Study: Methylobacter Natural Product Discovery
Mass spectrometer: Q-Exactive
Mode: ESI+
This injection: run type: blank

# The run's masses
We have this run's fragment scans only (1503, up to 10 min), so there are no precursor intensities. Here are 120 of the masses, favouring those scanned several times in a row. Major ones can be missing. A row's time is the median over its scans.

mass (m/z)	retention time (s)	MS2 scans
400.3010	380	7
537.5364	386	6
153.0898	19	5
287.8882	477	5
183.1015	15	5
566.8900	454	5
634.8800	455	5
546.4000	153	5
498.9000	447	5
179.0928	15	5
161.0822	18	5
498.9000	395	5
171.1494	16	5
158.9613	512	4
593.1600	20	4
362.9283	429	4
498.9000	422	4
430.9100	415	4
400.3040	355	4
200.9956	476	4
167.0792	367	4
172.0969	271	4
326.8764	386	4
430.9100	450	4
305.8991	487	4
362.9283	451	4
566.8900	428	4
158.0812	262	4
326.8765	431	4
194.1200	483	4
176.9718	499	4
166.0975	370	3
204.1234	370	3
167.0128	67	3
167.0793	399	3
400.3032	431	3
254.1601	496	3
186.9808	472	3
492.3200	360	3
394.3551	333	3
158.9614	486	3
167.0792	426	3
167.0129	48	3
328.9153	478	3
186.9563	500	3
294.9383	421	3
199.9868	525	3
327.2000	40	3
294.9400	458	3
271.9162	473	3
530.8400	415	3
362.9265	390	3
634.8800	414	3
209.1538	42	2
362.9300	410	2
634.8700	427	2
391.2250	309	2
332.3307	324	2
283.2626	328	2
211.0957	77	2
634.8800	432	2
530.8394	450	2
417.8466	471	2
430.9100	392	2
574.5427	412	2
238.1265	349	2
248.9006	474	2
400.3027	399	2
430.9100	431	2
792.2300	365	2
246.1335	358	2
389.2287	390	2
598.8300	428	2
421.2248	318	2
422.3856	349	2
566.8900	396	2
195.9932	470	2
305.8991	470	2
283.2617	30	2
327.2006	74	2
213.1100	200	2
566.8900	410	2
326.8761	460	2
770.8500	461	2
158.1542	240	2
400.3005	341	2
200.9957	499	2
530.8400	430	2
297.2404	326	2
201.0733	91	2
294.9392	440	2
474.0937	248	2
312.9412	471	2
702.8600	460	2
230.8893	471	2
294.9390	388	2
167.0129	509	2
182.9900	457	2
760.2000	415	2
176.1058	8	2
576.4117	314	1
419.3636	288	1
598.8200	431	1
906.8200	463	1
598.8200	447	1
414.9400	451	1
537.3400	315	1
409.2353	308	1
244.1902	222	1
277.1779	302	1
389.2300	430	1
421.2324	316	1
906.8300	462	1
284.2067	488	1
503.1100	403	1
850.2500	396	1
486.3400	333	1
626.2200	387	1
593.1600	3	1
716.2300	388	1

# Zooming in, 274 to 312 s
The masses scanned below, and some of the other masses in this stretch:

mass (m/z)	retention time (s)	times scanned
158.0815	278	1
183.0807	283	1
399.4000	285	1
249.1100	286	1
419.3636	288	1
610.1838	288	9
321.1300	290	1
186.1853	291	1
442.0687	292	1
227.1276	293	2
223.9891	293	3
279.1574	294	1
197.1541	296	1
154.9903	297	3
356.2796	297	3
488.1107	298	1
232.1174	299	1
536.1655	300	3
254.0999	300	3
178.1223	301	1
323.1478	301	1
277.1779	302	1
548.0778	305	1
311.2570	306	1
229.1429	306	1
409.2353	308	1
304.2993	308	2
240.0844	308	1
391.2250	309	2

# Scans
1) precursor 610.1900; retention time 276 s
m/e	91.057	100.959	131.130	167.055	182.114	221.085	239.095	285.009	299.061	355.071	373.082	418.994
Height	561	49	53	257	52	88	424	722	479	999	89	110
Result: Reads as siloxane background ion.

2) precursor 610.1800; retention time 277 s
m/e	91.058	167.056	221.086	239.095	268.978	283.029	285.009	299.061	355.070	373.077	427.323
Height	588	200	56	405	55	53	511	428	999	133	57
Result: Reads as siloxane background ion.

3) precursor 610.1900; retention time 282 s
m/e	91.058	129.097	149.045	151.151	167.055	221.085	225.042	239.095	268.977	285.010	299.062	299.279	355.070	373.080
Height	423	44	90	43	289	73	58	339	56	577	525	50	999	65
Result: Reads as siloxane background ion.

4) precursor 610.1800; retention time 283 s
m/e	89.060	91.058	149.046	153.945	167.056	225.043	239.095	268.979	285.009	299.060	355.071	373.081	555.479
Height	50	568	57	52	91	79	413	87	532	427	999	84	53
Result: Reads as siloxane background ion.

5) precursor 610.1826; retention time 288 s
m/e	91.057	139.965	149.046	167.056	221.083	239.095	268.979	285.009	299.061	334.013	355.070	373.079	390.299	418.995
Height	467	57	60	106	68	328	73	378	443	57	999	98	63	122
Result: Reads as siloxane background ion.

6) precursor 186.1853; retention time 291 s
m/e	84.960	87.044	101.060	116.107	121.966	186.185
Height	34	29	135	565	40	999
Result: C11H24NO+; most likely C11H23NO as [M+H]+. No structure assigned.
Structure candidates for C11H23NO [M+H]+, most likely first: 4-methyl-N-(2-methylbutyl)pentanamide, CCC(C)CNC(=O)CCC(C)C (18%) | CCC(C)CNC(=O)C(C)C(C)C (in silico) (7%) | N-[(2S)-2-methylbutyl]hexanamide, CCCCCC(=O)NCC(C)CC (3%) | none of these (72%)
Annotated peaks: 116.107: C6H14NO+ (loss of C5H10) | 186.185: C11H24NO+ (precursor)

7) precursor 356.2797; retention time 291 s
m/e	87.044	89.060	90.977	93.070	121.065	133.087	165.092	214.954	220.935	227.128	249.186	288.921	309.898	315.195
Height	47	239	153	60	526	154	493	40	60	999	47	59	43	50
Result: C20H38NO4+; most likely C20H34O4 as [M+NH4]+. No structure assigned.
Structure candidates for C20H34O4 [M+NH4]+, most likely first: CC(C)(C)CC(C)(C)c1ccc(OCCOCCOCCO)cc1 (21%) | CCCCCC(C)(C)c1ccc(OCCOCCOCCO)cc1 (6%) | none of these (73%)
Annotated peaks: 87.044: C4H7O2+ | 93.070: C7H9+ | 121.065: C8H9O+ | 165.092: C10H13O2+ | 227.128: C12H19O4+

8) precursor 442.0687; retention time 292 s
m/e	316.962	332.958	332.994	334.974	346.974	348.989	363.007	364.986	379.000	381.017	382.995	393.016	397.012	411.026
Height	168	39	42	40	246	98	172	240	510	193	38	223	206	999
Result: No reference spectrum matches. No confident formula. Neutral losses: CH5N to 411.026, C2H7N to 397.012.

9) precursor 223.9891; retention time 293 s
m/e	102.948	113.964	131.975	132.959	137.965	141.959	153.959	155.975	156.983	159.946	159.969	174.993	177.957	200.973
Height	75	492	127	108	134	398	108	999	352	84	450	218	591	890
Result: Reads as inorganic or metal-containing ion.

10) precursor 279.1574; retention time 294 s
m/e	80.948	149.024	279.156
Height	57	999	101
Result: C16H23O4+; most likely C16H22O4 as [M+H]+. No structure assigned. Class: Benzene and substituted derivatives.
Annotated peaks: 149.024: C8H5O3+ | 279.156: C16H23O4+ (precursor)

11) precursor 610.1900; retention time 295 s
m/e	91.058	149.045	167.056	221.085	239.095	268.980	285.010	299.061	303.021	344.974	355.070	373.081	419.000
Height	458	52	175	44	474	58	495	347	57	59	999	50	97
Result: Reads as siloxane background ion.

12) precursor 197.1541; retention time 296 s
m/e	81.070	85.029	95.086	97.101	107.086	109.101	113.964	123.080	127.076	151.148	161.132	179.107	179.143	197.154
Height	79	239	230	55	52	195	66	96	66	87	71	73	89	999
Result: Ion formula C12H21O2+; adduct and structure open.
Annotated peaks: 81.070: C6H9+ | 85.029: C4H5O2+ | 95.086: C7H11+ | 97.101: C7H13+ | 107.086: C8H11+ (loss of C4H10O2) | 109.101: C8H13+ (loss of C4H8O2) | 123.080: C8H11O+ (loss of C4H10O) | 127.076: C7H11O2+ (loss of C5H10) | 151.148: C11H19+ (loss of CH2O2) | 161.132: C12H17+ (loss of 2 H2O) | 179.143: C12H19O+ (loss of H2O) | 197.154: C12H21O2+ (precursor)

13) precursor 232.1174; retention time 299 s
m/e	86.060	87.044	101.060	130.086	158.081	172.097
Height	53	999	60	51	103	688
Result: C10H18NO5+; most likely C10H17NO5 as [M+H]+. No structure assigned. Class: Carboxylic acids and derivatives.
Structure candidates for C10H17NO5 [M+H]+, most likely first: 2-[acetyl(2-acetyloxyethyl)amino]ethyl acetate, CC(=O)OCCN(CCOC(C)=O)C(C)=O (51%) | none of these (49%)
Annotated peaks: 86.060: C4H8NO+ | 87.044: C4H7O2+ | 101.060: C5H9O2+ | 130.086: C6H12NO2+ | 158.081: C7H12NO3+ (loss of C3H6O2) | 172.097: C8H14NO3+ (loss of C2H4O2)

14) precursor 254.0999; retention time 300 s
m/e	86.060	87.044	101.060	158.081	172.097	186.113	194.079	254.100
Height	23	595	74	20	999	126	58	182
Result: Tentatively 2-[acetyl(2-acetyloxyethyl)amino]ethyl acetate, CC(=O)OCCN(CCOC(C)=O)C(C)=O (C10H17NO5, [M+Na]+). Class: Carboxylic acids and derivatives.
Structure candidates for C10H17NO5 [M+Na]+, most likely first: 2-[acetyl(2-acetyloxyethyl)amino]ethyl acetate, CC(=O)OCCN(CCOC(C)=O)C(C)=O (65%) | none of these (35%)
Annotated peaks: 87.044: C4H7O2+ | 101.060: C5H9O2+ | 172.097: C8H14NO3+ (loss of C2H3NaO2) | 186.113: C9H16NO3+ (loss of CHNaO2) | 194.079: C8H13NNaO3+ (loss of C2H4O2) | 254.100: C10H17NNaO5+ (precursor)

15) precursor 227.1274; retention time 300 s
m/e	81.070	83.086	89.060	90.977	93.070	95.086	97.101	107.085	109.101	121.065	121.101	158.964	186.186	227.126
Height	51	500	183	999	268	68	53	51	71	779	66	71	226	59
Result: Ion formula C12H19O4+; adduct and structure open.
Annotated peaks: 81.070: C6H9+ | 83.086: C6H11+ | 89.060: C4H9O2+ | 93.070: C7H9+ | 95.086: C7H11+ | 97.101: C7H13+ | 107.085: C8H11+ | 109.101: C8H13+ | 121.065: C8H9O+ | 121.101: C9H13+ | 227.126: C12H19O4+ (precursor)

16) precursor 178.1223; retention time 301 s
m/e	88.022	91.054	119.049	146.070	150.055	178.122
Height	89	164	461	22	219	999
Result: Ion formula C11H16NO+; adduct and structure open.
Structure candidates for C11H16NO [M]+, most likely first: [(E)-2-(4-hydroxyphenyl)ethenyl]-trimethylazanium, C[N+](C)(C)C=Cc1ccc(O)cc1 (12%) | trimethyl(phenacyl)azanium, C[N+](C)(C)CC(=O)c1ccccc1 (10%) | trimethyl-(4-methylbenzoyl)azanium, Cc1ccc(C(=O)[N+](C)(C)C)cc1 (6%) | (2-formylphenyl)methyl-trimethylazanium, C[N+](C)(C)Cc1ccccc1C=O (5%) | none of these (67%)
Annotated peaks: 91.054: C7H7+ (loss of C4H9NO) | 119.049: C8H7O+ (loss of C3H9N) | 178.122: C11H16NO+ (precursor)

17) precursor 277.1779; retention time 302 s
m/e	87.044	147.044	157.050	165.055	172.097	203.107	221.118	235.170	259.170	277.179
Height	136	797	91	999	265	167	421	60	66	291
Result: [M+H]+ of C17H24O3, probably 3,5-Di-tert-butyl-4-hydroxycinnamic acid, (E)-, CC(C)(C)c1cc(C=CC(=O)O)cc(C(C)(C)C)c1O. Class: Cinnamic acids and derivatives.
Structure candidates for C17H24O3 [M+H]+, most likely first: 3,5-Di-tert-butyl-4-hydroxycinnamic acid, (E)-, CC(C)(C)c1cc(C=CC(=O)O)cc(C(C)(C)C)c1O (71%) | none of these (29%)
Annotated peaks: 87.044: C4H7O2+ | 147.044: C9H7O2+ coumaroyl acylium | 165.055: C9H9O3+ | 203.107: C13H15O2+ (loss of C4H10O) | 221.118: C13H17O3+ (piece *c1cc(C=CC(=O)O)cc(C(C)(C)C)c1O) | 235.170: C15H23O2+ (loss of C2H2O) | 259.170: C17H23O2+ (loss of H2O) | 277.179: C17H25O3+ (precursor)

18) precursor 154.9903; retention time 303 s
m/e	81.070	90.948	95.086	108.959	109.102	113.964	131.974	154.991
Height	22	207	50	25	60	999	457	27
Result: Probably not a sample metabolite as such: iron adduct ion, FeC4H7N2O+.

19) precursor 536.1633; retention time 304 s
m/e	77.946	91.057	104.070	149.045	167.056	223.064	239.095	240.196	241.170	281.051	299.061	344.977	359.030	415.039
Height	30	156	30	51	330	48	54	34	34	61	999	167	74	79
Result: Reads as siloxane background ion.

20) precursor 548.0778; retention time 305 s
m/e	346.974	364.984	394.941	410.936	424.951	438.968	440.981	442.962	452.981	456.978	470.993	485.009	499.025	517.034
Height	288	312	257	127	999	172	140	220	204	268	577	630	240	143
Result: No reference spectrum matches. No confident formula. Neutral losses: CH5N to 517.034.

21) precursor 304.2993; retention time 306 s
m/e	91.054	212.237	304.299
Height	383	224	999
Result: [M]+ of C21H38N: Benzododecinium, CCCCCCCCCCCC[N+](C)(C)Cc1ccccc1, or an isomer much like it. Class: Benzene and substituted derivatives.
Annotated peaks: 91.054: C7H7+ | 212.237: C14H30N+ (loss of C7H8) | 304.299: C21H38N+ (precursor)

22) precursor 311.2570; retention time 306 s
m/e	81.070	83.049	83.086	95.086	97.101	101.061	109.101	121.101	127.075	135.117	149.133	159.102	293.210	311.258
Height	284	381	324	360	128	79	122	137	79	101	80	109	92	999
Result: Ion formula C19H35O3+; adduct and structure open.
Annotated peaks: 81.070: C6H9+ | 83.049: C5H7O+ | 83.086: C6H11+ | 95.086: C7H11+ | 97.101: C7H13+ | 101.061: C5H9O2+ | 109.101: C8H13+ | 121.101: C9H13+ | 127.075: C7H11O2+ | 135.117: C10H15+ | 149.133: C11H17+ | 159.102: C8H15O3+ | 311.258: C19H35O3+ (precursor)

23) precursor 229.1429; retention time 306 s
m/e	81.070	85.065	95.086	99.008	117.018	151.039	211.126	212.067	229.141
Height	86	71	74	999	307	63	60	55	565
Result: C12H21O4+; most likely C12H20O4 as [M+H]+. No structure assigned. Class: Fatty Acyls.
Annotated peaks: 81.070: C6H9+ | 85.065: C5H9O+ | 95.086: C7H11+ | 99.008: C4H3O3+ | 117.018: C4H5O4+ | 229.141: C12H21O4+ (precursor)

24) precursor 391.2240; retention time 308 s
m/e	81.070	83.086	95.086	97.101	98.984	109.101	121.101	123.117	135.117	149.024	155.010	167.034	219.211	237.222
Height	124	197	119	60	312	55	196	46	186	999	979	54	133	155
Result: Tentatively the lipid LPA 16:1 (C19H37O7P, [M+H-H2O]+). Another ion of the same compound would help confirm this.
Annotated peaks: 81.070: C6H9+ | 83.086: C6H11+ | 95.086: C7H11+ | 97.101: C7H13+ | 98.984: H4O4P+ | 109.101: C8H13+ | 121.101: C9H13+ | 123.117: C9H15+ | 135.117: C10H15+ | 149.024: C8H5O3+ | 155.010: C3H8O5P+ | 219.211: C16H27+ | 237.222: C16H29O+

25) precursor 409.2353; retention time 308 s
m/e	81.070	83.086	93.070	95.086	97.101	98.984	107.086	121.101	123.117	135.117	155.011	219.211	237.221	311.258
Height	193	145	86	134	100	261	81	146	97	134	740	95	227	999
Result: Appears at about the same time as scan 24, and together they fit one molecule, C19H37O7P, as [M+H-H2O]+ there and [M+H]+ here. Tentatively the lipid LPA 16:1 (C19H37O7P, [M+H]+).
Annotated peaks: 81.070: C6H9+ | 83.086: C6H11+ | 93.070: C7H9+ | 95.086: C7H11+ | 97.101: C7H13+ | 98.984: H4O4P+ | 107.086: C8H11+ | 121.101: C9H13+ | 123.117: C9H15+ | 135.117: C10H15+ | 155.011: C3H8O5P+ | 219.211: C16H27+ | 237.221: C16H29O+ | 311.258: C19H35O3+ (loss of H3PO4)

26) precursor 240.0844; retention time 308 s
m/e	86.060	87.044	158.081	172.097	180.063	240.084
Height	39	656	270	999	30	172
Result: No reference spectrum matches. Formula candidates: C11H14NO5+, score 0.28. Small ions: 87.044 C4H7O2+.

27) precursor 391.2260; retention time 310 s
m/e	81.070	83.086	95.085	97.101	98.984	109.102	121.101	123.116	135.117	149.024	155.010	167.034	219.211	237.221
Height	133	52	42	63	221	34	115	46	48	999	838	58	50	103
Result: Best ion formula, uncertain: C19H36O6P+.
Annotated peaks: 81.070: C6H9+ | 83.086: C6H11+ | 95.085: C7H11+ | 97.101: C7H13+ | 98.984: H4O4P+ | 121.101: C9H13+ | 123.116: C9H15+ | 135.117: C10H15+ | 149.024: C8H5O3+ | 155.010: C3H8O5P+ | 219.211: C16H27+ | 237.221: C16H29O+

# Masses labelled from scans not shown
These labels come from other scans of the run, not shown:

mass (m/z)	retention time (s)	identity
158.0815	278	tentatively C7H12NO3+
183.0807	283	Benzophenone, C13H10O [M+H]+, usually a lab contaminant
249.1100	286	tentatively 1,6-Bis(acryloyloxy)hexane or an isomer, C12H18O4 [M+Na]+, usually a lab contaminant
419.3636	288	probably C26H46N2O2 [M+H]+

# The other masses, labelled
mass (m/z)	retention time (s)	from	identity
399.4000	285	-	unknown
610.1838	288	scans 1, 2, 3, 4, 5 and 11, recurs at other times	probably a siloxane background ion (perhaps background, or a peak's tail)
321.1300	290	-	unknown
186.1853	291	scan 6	probably C11H23NO [M+H]+
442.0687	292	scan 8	unknown
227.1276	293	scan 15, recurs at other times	C12H19O4+ (perhaps background, or a peak's tail)
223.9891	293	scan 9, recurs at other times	probably an inorganic or metal-containing ion (perhaps background, or a peak's tail)
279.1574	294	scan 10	probably C16H22O4 [M+H]+
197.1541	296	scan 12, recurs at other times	C12H21O2+ (perhaps background, or a peak's tail)
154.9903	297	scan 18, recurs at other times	probably an iron adduct ion (perhaps background, or a peak's tail)
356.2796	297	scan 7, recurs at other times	probably C20H34O4 [M+NH4]+ (perhaps background, or a peak's tail)
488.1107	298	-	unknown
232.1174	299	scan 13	probably C10H17NO5 [M+H]+
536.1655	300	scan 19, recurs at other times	probably a siloxane background ion (perhaps background, or a peak's tail)
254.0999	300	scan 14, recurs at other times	tentatively 2-[acetyl(2-acetyloxyethyl)amino]ethyl acetate, C10H17NO5 [M+Na]+, usually a lab contaminant (perhaps background, or a peak's tail)
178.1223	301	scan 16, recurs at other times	C11H16NO+ (perhaps background, or a peak's tail)
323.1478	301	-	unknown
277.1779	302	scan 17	likely 3,5-Di-tert-butyl-4-hydroxycinnamic acid, (E)-, C17H24O3 [M+H]+, usually a lab contaminant
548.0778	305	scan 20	unknown
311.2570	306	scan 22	C19H35O3+
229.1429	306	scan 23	probably C12H20O4 [M+H]+
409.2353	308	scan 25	tentatively LPA 16:1, C19H37O7P [M+H]+
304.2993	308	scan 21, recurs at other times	Benzododecinium or an isomer, C21H38N [M]+, usually a lab contaminant (perhaps background, or a peak's tail)
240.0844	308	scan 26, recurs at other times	unknown (perhaps background, or a peak's tail)
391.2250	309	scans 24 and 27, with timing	probably [M+H-H2O]+ of the molecule that gives 409.2353 (tentatively LPA 16:1)

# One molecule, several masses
- At 308 s, 2 masses probably come from one molecule, tentatively LPA 16:1 (C19H37O7P): 409.2353 [M+H]+ and 391.2250 [M+H-H2O]+.